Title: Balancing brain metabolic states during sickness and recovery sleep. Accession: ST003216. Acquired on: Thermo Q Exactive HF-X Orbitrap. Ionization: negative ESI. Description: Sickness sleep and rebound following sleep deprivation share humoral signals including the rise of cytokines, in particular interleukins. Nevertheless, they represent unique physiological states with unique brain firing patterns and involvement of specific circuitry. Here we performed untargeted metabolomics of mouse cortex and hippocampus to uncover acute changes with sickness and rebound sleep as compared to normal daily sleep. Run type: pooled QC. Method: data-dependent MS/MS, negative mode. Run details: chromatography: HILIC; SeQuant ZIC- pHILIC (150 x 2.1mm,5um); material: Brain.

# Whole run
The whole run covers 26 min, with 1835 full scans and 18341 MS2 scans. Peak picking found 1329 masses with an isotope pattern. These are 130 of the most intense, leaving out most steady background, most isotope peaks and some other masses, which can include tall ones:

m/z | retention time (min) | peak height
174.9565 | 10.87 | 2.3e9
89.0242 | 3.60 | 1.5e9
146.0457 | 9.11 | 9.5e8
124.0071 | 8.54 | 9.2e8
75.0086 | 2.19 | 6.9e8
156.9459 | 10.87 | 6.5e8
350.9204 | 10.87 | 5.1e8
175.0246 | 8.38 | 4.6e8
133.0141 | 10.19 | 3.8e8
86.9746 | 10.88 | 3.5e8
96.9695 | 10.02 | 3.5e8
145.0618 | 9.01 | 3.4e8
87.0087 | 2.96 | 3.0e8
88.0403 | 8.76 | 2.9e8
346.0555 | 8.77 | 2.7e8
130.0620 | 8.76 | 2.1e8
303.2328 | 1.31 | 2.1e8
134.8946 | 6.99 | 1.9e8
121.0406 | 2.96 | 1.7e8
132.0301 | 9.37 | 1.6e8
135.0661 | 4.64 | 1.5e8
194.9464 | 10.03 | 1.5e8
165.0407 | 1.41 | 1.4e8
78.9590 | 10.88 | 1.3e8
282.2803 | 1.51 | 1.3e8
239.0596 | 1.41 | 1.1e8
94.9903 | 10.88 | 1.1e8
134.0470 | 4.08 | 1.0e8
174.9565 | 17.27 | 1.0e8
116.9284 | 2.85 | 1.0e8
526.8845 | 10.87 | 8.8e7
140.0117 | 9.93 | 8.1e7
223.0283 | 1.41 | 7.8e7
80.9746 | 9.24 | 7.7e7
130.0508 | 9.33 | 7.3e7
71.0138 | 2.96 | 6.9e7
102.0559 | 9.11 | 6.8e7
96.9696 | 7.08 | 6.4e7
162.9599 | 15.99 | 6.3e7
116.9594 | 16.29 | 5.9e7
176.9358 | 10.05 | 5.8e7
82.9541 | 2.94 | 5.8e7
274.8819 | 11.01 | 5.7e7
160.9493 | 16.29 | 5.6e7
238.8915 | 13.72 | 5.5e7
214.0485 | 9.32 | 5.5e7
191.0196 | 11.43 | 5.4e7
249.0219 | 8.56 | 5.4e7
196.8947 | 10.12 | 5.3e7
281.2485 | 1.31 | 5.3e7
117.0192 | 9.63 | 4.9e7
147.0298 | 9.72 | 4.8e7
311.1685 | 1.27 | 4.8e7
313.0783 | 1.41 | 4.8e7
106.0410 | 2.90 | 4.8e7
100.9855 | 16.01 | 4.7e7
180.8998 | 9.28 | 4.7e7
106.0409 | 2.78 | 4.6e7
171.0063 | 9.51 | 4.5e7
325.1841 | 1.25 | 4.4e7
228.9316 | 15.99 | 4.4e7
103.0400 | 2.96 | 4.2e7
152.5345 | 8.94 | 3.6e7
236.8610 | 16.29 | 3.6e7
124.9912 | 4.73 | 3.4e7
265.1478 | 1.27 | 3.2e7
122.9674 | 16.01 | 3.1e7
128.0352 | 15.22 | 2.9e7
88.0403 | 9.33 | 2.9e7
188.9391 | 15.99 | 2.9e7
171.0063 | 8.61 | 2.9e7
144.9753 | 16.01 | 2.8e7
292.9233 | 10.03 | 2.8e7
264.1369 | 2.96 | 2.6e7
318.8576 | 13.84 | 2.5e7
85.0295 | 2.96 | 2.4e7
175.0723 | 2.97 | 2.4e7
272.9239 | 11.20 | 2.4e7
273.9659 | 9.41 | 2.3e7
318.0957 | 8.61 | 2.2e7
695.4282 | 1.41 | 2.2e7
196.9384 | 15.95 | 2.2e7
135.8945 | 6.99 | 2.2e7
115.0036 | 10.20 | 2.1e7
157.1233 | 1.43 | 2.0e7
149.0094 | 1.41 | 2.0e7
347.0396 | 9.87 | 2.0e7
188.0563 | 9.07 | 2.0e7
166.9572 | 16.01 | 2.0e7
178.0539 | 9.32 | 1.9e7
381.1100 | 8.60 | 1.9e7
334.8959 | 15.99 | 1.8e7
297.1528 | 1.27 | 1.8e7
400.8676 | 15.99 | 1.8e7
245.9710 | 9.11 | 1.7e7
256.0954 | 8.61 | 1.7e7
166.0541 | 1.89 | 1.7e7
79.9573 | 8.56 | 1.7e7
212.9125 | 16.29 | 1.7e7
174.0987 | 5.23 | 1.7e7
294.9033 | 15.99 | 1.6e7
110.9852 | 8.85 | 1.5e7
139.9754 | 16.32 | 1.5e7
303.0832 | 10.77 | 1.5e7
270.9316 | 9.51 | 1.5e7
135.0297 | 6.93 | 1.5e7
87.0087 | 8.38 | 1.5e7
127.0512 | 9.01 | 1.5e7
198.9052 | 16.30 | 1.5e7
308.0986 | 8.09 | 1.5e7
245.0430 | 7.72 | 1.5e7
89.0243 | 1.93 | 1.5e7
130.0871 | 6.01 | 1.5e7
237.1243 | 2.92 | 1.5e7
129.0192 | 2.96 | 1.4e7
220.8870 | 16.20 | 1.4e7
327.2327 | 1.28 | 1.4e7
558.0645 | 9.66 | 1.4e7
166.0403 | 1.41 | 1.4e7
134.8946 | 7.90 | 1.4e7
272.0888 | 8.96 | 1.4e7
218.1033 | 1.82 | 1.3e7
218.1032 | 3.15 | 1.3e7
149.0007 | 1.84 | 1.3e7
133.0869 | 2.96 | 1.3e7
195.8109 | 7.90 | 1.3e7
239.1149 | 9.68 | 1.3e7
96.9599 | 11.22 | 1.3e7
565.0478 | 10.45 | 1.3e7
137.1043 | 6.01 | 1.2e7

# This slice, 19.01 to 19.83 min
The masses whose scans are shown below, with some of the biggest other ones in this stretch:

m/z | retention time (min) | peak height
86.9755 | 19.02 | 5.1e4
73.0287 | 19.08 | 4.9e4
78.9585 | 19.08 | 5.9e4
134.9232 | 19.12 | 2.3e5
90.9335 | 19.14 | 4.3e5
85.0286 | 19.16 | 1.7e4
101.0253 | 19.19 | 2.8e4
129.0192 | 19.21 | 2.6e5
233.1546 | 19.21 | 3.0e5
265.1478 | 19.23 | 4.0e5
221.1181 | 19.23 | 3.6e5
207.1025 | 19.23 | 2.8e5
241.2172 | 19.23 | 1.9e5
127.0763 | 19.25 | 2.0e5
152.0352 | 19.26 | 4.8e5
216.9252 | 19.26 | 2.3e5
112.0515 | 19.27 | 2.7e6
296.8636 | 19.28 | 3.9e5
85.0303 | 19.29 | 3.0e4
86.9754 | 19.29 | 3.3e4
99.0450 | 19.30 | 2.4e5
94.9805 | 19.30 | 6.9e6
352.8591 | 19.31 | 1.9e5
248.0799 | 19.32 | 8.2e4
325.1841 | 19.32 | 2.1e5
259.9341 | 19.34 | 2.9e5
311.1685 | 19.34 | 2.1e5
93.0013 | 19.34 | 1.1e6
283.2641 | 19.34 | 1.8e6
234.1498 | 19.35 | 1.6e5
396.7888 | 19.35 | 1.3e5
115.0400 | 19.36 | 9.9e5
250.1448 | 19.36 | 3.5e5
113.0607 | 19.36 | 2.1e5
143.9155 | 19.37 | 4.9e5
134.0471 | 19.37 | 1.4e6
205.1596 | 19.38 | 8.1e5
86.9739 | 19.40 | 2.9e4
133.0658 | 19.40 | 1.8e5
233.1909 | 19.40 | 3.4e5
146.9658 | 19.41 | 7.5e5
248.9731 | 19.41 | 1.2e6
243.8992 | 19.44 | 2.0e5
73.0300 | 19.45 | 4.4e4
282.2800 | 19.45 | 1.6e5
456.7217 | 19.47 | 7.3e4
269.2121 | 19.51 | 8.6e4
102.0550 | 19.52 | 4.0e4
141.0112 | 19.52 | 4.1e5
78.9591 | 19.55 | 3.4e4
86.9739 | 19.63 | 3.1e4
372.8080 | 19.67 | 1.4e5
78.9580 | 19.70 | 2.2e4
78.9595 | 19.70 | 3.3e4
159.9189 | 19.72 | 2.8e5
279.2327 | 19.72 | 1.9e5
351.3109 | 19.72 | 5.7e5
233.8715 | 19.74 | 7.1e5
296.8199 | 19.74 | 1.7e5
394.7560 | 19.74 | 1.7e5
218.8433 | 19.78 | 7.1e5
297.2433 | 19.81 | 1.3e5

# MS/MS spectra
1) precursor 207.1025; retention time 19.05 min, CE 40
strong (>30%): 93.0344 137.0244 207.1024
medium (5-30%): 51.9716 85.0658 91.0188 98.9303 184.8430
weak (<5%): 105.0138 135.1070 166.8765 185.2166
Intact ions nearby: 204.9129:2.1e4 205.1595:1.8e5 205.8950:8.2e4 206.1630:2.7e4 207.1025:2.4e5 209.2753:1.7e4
C12H15O3-; most likely C12H16O3 as [M-H]-. No structure assigned. (p = 0.99). Likely class: Benzene and substituted derivatives.
Ranked candidates for C12H16O3 [M-H]-: Isoamyl salicylate, CC(C)CCOC(=O)c1ccccc1O, p=35% | Amyl salicylate, CCCCCOC(=O)c1ccccc1O, p=21% | 2-methylbutyl 2-hydroxybenzoate, CCC(C)COC(=O)c1ccccc1O, p=4% | something else, p=40%
Fragment ions: 85.0658 = C5H9O- | 93.0344 = C6H5O- | 137.0244 = C7H5O3- loss of C5H10 | 207.1024 = C12H15O3- precursor

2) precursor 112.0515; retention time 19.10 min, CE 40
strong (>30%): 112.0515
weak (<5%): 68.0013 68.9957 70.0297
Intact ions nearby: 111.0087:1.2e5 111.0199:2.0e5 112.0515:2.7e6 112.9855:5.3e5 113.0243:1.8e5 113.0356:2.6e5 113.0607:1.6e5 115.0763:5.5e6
Ion formula C4H6N3O-; adduct and structure open.

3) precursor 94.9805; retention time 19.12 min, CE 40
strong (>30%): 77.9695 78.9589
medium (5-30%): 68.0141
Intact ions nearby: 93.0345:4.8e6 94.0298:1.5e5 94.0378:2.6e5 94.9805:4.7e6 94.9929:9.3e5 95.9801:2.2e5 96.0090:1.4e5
Reads as inorganic or metal-containing ion. This scan alone may not settle the call. (p = 0.78)

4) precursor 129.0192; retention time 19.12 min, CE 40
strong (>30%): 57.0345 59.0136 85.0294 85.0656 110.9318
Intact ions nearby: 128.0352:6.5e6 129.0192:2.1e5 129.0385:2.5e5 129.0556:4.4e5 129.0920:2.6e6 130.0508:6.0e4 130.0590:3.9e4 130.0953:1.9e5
Ion formula C5H5O4-; adduct and structure open. (p = 1.00).
Fragment ions: 57.0345 = C3H5O- loss of C2O3 | 59.0136 = C2H3O2- loss of C3H2O2 | 85.0294 = C4H5O2- loss of CO2

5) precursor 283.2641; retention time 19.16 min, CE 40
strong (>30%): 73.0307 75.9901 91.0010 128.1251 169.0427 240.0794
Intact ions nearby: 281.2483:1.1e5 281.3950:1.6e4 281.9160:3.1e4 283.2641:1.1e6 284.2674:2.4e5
Ion formula probably C18H35O2-. Some main peaks are unassigned, so the spectrum may be mixed.

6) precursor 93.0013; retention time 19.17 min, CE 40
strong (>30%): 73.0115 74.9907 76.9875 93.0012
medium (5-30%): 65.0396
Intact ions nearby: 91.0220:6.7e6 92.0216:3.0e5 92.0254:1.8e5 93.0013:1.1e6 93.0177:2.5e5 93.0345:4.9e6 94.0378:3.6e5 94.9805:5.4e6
Ion formula probably C2H5O2S-. Another ion of the same compound would help confirm this. The spectrum may be mixed.

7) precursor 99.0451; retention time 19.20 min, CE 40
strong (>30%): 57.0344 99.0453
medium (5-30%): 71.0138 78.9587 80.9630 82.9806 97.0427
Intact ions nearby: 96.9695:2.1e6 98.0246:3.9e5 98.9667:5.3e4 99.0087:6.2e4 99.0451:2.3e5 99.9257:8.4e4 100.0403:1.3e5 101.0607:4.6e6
C5H7O2-; most likely C5H8O2 as [M-H]-. No structure assigned. (p = 0.96). Likely class: Organooxygen compounds.
Fragment ions: 57.0344 = C3H5O- loss of C2H2O | 71.0138 = C3H3O2- loss of C2H4 | 99.0453 = C5H7O2- precursor

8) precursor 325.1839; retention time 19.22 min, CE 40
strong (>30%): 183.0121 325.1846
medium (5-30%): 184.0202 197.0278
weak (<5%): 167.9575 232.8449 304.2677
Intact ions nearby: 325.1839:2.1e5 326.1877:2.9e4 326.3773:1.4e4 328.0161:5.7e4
[M-H]- of C18H30O3S; a weak lead is 4-dodecan-6-ylbenzenesulfonic acid, CCCCCCC(CCCCC)c1ccc(S(=O)(=O)O)cc1 or something close to it. (p = 0.52).
Fragment ions: 183.0121 = C8H7O3S- | 184.0202 = C8H8O3S-• | 197.0278 = C9H9O3S- | 325.1846 = C18H29O3S- precursor

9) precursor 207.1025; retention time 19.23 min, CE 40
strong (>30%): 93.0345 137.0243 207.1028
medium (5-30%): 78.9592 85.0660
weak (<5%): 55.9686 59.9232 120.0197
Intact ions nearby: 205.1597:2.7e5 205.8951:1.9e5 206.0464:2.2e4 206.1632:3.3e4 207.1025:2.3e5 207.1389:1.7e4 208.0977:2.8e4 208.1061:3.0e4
C12H15O3-; most likely C12H16O3 as [M-H]-. No structure assigned. (p = 1.00). Likely class: Benzene and substituted derivatives.
Ranked candidates for C12H16O3 [M-H]-: Isoamyl salicylate, CC(C)CCOC(=O)c1ccccc1O, p=35% | Amyl salicylate, CCCCCOC(=O)c1ccccc1O, p=21% | 2-methylbutyl 2-hydroxybenzoate, CCC(C)COC(=O)c1ccccc1O, p=4% | something else, p=40%
Fragment ions: 85.0660 = C5H9O- | 93.0345 = C6H5O- | 137.0243 = C7H5O3- loss of C5H10 | 207.1028 = C12H15O3- precursor

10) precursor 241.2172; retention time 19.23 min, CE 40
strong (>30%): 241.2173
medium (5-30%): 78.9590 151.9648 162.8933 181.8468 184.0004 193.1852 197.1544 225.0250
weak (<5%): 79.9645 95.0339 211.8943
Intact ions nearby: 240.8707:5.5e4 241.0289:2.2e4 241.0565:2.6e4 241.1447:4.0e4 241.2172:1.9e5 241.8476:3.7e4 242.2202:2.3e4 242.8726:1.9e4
C15H29O2-; most likely C15H30O2 as [M-H]-. No structure assigned.

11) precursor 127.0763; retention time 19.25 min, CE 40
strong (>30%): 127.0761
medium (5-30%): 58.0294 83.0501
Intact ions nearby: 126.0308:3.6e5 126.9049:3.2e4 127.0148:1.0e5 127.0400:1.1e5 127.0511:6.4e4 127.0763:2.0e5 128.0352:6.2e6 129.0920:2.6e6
C7H11O2-; most likely C7H12O2 as [M-H]-. No structure assigned. This scan alone may not settle the call. (p = 0.93) The spectrum may be mixed.
Ranked candidates for C7H12O2 [M-H]-: Cyclohexanecarboxylic acid, O=C(O)C1CCCCC1, p=18% | 2,2-dimethyl-4-pentenoic acid, C=CCC(C)(C)C(=O)O, p=5% | 1,3-dimethylcyclobutane-1-carboxylic acid, CC1CC(C)(C(=O)O)C1, p=5% | 1,2-dimethylcyclobutane-1-carboxylic acid, CC1CCC1(C)C(=O)O, p=3% | 2-heptenoic acid, CCCCC=CC(=O)O, p=3% | something else, p=66%
Fragment ions: 83.0501 = C5H7O- loss of C2H4O | 127.0761 = C7H11O2- precursor

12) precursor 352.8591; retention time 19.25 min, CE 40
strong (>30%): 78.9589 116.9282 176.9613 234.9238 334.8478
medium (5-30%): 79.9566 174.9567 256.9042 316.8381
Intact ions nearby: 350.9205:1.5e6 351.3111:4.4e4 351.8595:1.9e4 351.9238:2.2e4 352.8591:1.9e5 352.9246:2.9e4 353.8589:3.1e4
Reads as inorganic or metal-containing ion. (p = 0.65)

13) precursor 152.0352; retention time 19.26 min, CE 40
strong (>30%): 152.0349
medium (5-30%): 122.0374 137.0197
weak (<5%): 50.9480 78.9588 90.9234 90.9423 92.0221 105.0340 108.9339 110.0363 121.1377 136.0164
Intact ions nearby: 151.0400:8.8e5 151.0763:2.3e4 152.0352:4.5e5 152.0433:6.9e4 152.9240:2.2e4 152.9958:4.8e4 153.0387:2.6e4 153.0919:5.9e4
Ion formula C7H6NO3-; adduct and structure open. This scan alone may not settle the call.

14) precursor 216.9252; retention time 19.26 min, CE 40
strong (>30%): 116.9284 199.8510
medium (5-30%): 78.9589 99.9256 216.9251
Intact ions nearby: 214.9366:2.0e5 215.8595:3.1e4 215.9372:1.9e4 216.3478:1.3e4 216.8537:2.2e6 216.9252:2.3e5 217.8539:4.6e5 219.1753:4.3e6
Reads as inorganic or metal-containing ion. (p = 0.80) The spectrum may be mixed.

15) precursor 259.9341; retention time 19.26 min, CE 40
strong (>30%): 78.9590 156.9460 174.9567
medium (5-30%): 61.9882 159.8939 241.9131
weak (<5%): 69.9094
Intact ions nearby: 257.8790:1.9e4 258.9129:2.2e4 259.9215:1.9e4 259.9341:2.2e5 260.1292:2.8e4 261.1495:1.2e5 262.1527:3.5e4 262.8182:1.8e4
Reads as inorganic or metal-containing ion. (p = 0.80)

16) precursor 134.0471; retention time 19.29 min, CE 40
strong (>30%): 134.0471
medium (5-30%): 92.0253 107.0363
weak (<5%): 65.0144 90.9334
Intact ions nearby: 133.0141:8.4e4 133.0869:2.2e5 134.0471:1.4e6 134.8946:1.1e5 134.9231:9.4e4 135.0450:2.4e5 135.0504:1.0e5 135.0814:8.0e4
Ion formula C5H4N5-; adduct and structure open. (p = 1.00).
Fragment ions: 65.0144 = C3HN2- loss of C2H3N3 | 92.0253 = C4H2N3- loss of CH2N2 | 107.0363 = C4H3N4- loss of HCN | 134.0471 = C5H4N5- precursor

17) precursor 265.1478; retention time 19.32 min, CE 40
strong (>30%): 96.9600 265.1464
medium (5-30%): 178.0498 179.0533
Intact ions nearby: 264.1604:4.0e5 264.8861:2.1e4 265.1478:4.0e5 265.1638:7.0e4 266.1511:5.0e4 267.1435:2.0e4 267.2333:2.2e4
[M-H]- of C12H26O4S; a weak lead is Dodecyl sulfate, CCCCCCCCCCCCOS(=O)(=O)O or something close to it. (p = 0.52). Likely class: Organic sulfuric acids and derivatives.
Fragment ions: 96.9600 = HO4S- | 265.1464 = C12H25O4S- precursor

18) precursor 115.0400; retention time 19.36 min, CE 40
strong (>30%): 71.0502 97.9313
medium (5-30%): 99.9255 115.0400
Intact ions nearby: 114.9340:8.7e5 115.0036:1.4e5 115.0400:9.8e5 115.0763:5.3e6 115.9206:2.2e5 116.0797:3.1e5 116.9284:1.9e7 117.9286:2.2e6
Ion formula probably C5H7O3-. The spectrum may be mixed.

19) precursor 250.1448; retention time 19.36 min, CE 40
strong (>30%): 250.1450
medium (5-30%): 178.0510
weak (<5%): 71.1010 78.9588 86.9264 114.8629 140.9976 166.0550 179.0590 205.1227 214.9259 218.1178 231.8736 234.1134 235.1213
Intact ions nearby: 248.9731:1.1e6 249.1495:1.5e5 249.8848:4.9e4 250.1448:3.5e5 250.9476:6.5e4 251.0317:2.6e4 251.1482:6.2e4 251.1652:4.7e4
C14H20NO3-; most likely C14H21NO3 as [M-H]-. No structure assigned. This scan alone may not settle the call. (p = 0.88).
Fragment ions: 178.0510 = C9H8NO3- loss of C5H12 | 179.0590 = C9H9NO3-• | 205.1227 = C13H17O2- loss of CH3NO | 218.1178 = C13H16NO2- loss of CH4O | 234.1134 = C13H16NO3- loss of CH4 | 235.1213 = C13H17NO3-• | 250.1450 = C14H20NO3- precursor

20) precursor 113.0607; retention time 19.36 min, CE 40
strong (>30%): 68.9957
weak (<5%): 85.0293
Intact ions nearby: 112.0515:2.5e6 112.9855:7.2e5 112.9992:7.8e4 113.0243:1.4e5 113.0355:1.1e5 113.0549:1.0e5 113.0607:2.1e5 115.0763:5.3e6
C6H9O2-; most likely C6H10O2 as [M-H]-. No structure assigned. Some main peaks are unassigned, so the spectrum may be mixed. The spectrum may be mixed.

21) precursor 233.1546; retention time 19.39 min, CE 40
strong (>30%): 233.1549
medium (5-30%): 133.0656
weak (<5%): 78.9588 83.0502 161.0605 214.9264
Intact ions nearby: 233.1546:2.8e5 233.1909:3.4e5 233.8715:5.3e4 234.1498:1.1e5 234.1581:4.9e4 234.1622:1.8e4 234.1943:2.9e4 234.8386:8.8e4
Ion formula C15H21O2-; adduct and structure open. (p = 0.99).
Fragment ions: 83.0502 = C5H7O- | 133.0656 = C9H9O- | 161.0605 = C10H9O2- loss of C5H12 | 233.1549 = C15H21O2- precursor

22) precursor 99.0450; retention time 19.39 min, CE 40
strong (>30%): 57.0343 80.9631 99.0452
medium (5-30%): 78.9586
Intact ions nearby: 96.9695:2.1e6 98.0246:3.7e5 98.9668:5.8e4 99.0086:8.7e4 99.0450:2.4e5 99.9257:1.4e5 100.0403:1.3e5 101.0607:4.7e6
C5H7O2-; most likely C5H8O2 as [M-H]-. No structure assigned. (p = 0.98). Likely class: Organooxygen compounds.
Fragment ions: 57.0343 = C3H5O- loss of C2H2O | 99.0452 = C5H7O2- precursor

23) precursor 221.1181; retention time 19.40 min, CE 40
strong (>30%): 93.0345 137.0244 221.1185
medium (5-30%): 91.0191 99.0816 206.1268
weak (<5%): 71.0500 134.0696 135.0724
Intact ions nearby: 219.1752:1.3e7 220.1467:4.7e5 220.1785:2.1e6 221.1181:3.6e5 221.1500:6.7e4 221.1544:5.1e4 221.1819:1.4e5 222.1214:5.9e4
[M-H]- of C13H18O3; a weak lead is Hexyl salicylate, CCCCCCOC(=O)c1ccccc1O or something close to it. (p = 0.51). Likely class: Benzene and substituted derivatives.
Ranked candidates for C13H18O3 [M-H]-: Hexyl salicylate, CCCCCCOC(=O)c1ccccc1O, p=41% | something else, p=59%
Fragment ions: 93.0345 = C6H5O- | 99.0816 = C6H11O- | 137.0244 = C7H5O3- loss of C6H12 | 221.1185 = C13H17O3- precursor

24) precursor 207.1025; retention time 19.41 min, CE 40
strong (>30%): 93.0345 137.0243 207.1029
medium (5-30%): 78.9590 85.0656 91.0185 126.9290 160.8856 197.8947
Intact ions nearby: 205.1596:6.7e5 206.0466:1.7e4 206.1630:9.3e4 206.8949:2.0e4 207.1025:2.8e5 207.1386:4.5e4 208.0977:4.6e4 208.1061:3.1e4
C12H15O3-; most likely C12H16O3 as [M-H]-. No structure assigned. (p = 1.00).
Ranked candidates for C12H16O3 [M-H]-: Isoamyl salicylate, CC(C)CCOC(=O)c1ccccc1O, p=36% | Amyl salicylate, CCCCCOC(=O)c1ccccc1O, p=21% | 2-methylbutyl 2-hydroxybenzoate, CCC(C)COC(=O)c1ccccc1O, p=4% | something else, p=39%
Fragment ions: 85.0656 = C5H9O- | 93.0345 = C6H5O- | 137.0243 = C7H5O3- loss of C5H10 | 207.1029 = C12H15O3- precursor

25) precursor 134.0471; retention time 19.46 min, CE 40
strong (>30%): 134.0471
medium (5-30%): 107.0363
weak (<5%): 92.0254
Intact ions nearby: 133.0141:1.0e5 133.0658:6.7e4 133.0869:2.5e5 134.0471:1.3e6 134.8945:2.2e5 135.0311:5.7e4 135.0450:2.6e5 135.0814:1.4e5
Ion formula C5H4N5-; adduct and structure open. (p = 1.00).
Fragment ions: 92.0254 = C4H2N3- loss of CH2N2 | 107.0363 = C4H3N4- loss of HCN | 134.0471 = C5H4N5- precursor

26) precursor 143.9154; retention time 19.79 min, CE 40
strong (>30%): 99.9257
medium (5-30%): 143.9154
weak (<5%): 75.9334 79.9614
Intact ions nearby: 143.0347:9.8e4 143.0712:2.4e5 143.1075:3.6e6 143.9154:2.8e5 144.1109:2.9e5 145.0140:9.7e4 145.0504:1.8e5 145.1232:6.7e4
Reads as inorganic or metal-containing ion. (p = 0.65) The spectrum may be mixed.

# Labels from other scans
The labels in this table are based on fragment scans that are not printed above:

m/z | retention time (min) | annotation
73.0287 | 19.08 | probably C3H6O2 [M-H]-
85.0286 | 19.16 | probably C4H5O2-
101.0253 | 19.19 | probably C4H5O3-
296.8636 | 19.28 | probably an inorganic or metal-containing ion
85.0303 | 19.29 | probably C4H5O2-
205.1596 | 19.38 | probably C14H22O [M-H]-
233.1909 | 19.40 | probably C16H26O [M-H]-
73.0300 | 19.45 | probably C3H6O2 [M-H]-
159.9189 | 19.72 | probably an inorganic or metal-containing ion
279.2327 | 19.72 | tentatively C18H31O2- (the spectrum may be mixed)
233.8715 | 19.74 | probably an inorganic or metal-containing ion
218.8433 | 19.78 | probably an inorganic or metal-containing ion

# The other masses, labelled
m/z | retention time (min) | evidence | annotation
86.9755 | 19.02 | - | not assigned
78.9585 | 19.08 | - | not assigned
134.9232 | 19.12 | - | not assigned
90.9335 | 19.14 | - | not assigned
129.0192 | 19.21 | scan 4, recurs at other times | C5H5O4- (perhaps background, or a peak's tail)
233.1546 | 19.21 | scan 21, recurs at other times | C15H21O2- (perhaps background, or a peak's tail)
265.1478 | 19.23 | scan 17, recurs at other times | tentatively Dodecyl sulfate or an isomer, C12H26O4S [M-H]-, usually a lab contaminant (perhaps background, or a peak's tail)
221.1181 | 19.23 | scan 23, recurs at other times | tentatively Hexyl salicylate or an isomer, C13H18O3 [M-H]- (perhaps background, or a peak's tail)
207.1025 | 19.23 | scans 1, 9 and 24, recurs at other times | probably C12H16O3 [M-H]- (perhaps background, or a peak's tail)
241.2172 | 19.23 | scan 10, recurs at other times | probably C15H30O2 [M-H]- (perhaps background, or a peak's tail)
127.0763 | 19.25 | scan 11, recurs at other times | probably C7H12O2 [M-H]- (the spectrum may be mixed) (perhaps background, or a peak's tail)
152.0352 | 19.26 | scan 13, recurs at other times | probably C7H6NO3- (perhaps background, or a peak's tail)
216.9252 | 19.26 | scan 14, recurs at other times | probably an inorganic or metal-containing ion (perhaps background, or a peak's tail)
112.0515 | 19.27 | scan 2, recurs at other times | probably C4H6N3O- (perhaps background, or a peak's tail)
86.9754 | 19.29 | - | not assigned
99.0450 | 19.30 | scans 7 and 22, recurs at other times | probably C5H8O2 [M-H]- (perhaps background, or a peak's tail)
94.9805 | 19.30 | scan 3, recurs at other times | probably an inorganic or metal-containing ion (perhaps background, or a peak's tail)
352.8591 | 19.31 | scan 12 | probably an inorganic or metal-containing ion
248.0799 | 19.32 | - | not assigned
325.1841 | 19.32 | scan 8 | tentatively 4-dodecan-6-ylbenzenesulfonic acid or an isomer, C18H30O3S [M-H]-, usually a lab contaminant
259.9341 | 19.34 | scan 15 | probably an inorganic or metal-containing ion
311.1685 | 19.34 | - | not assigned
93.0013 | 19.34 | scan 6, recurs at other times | tentatively C2H5O2S- (the spectrum may be mixed) (perhaps background, or a peak's tail)
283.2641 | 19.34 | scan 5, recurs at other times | tentatively C18H35O2- (the spectrum may be mixed) (perhaps background, or a peak's tail)
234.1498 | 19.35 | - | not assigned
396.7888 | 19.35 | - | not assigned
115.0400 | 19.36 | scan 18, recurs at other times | tentatively C5H7O3- (the spectrum may be mixed) (perhaps background, or a peak's tail)
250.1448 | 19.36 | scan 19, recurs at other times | probably C14H21NO3 [M-H]- (perhaps background, or a peak's tail)
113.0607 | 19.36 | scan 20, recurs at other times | probably C6H10O2 [M-H]- (the spectrum may be mixed) (perhaps background, or a peak's tail)
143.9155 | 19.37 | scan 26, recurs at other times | probably an inorganic or metal-containing ion (perhaps background, or a peak's tail)
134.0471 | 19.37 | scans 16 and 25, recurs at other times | C5H4N5- (perhaps background, or a peak's tail)
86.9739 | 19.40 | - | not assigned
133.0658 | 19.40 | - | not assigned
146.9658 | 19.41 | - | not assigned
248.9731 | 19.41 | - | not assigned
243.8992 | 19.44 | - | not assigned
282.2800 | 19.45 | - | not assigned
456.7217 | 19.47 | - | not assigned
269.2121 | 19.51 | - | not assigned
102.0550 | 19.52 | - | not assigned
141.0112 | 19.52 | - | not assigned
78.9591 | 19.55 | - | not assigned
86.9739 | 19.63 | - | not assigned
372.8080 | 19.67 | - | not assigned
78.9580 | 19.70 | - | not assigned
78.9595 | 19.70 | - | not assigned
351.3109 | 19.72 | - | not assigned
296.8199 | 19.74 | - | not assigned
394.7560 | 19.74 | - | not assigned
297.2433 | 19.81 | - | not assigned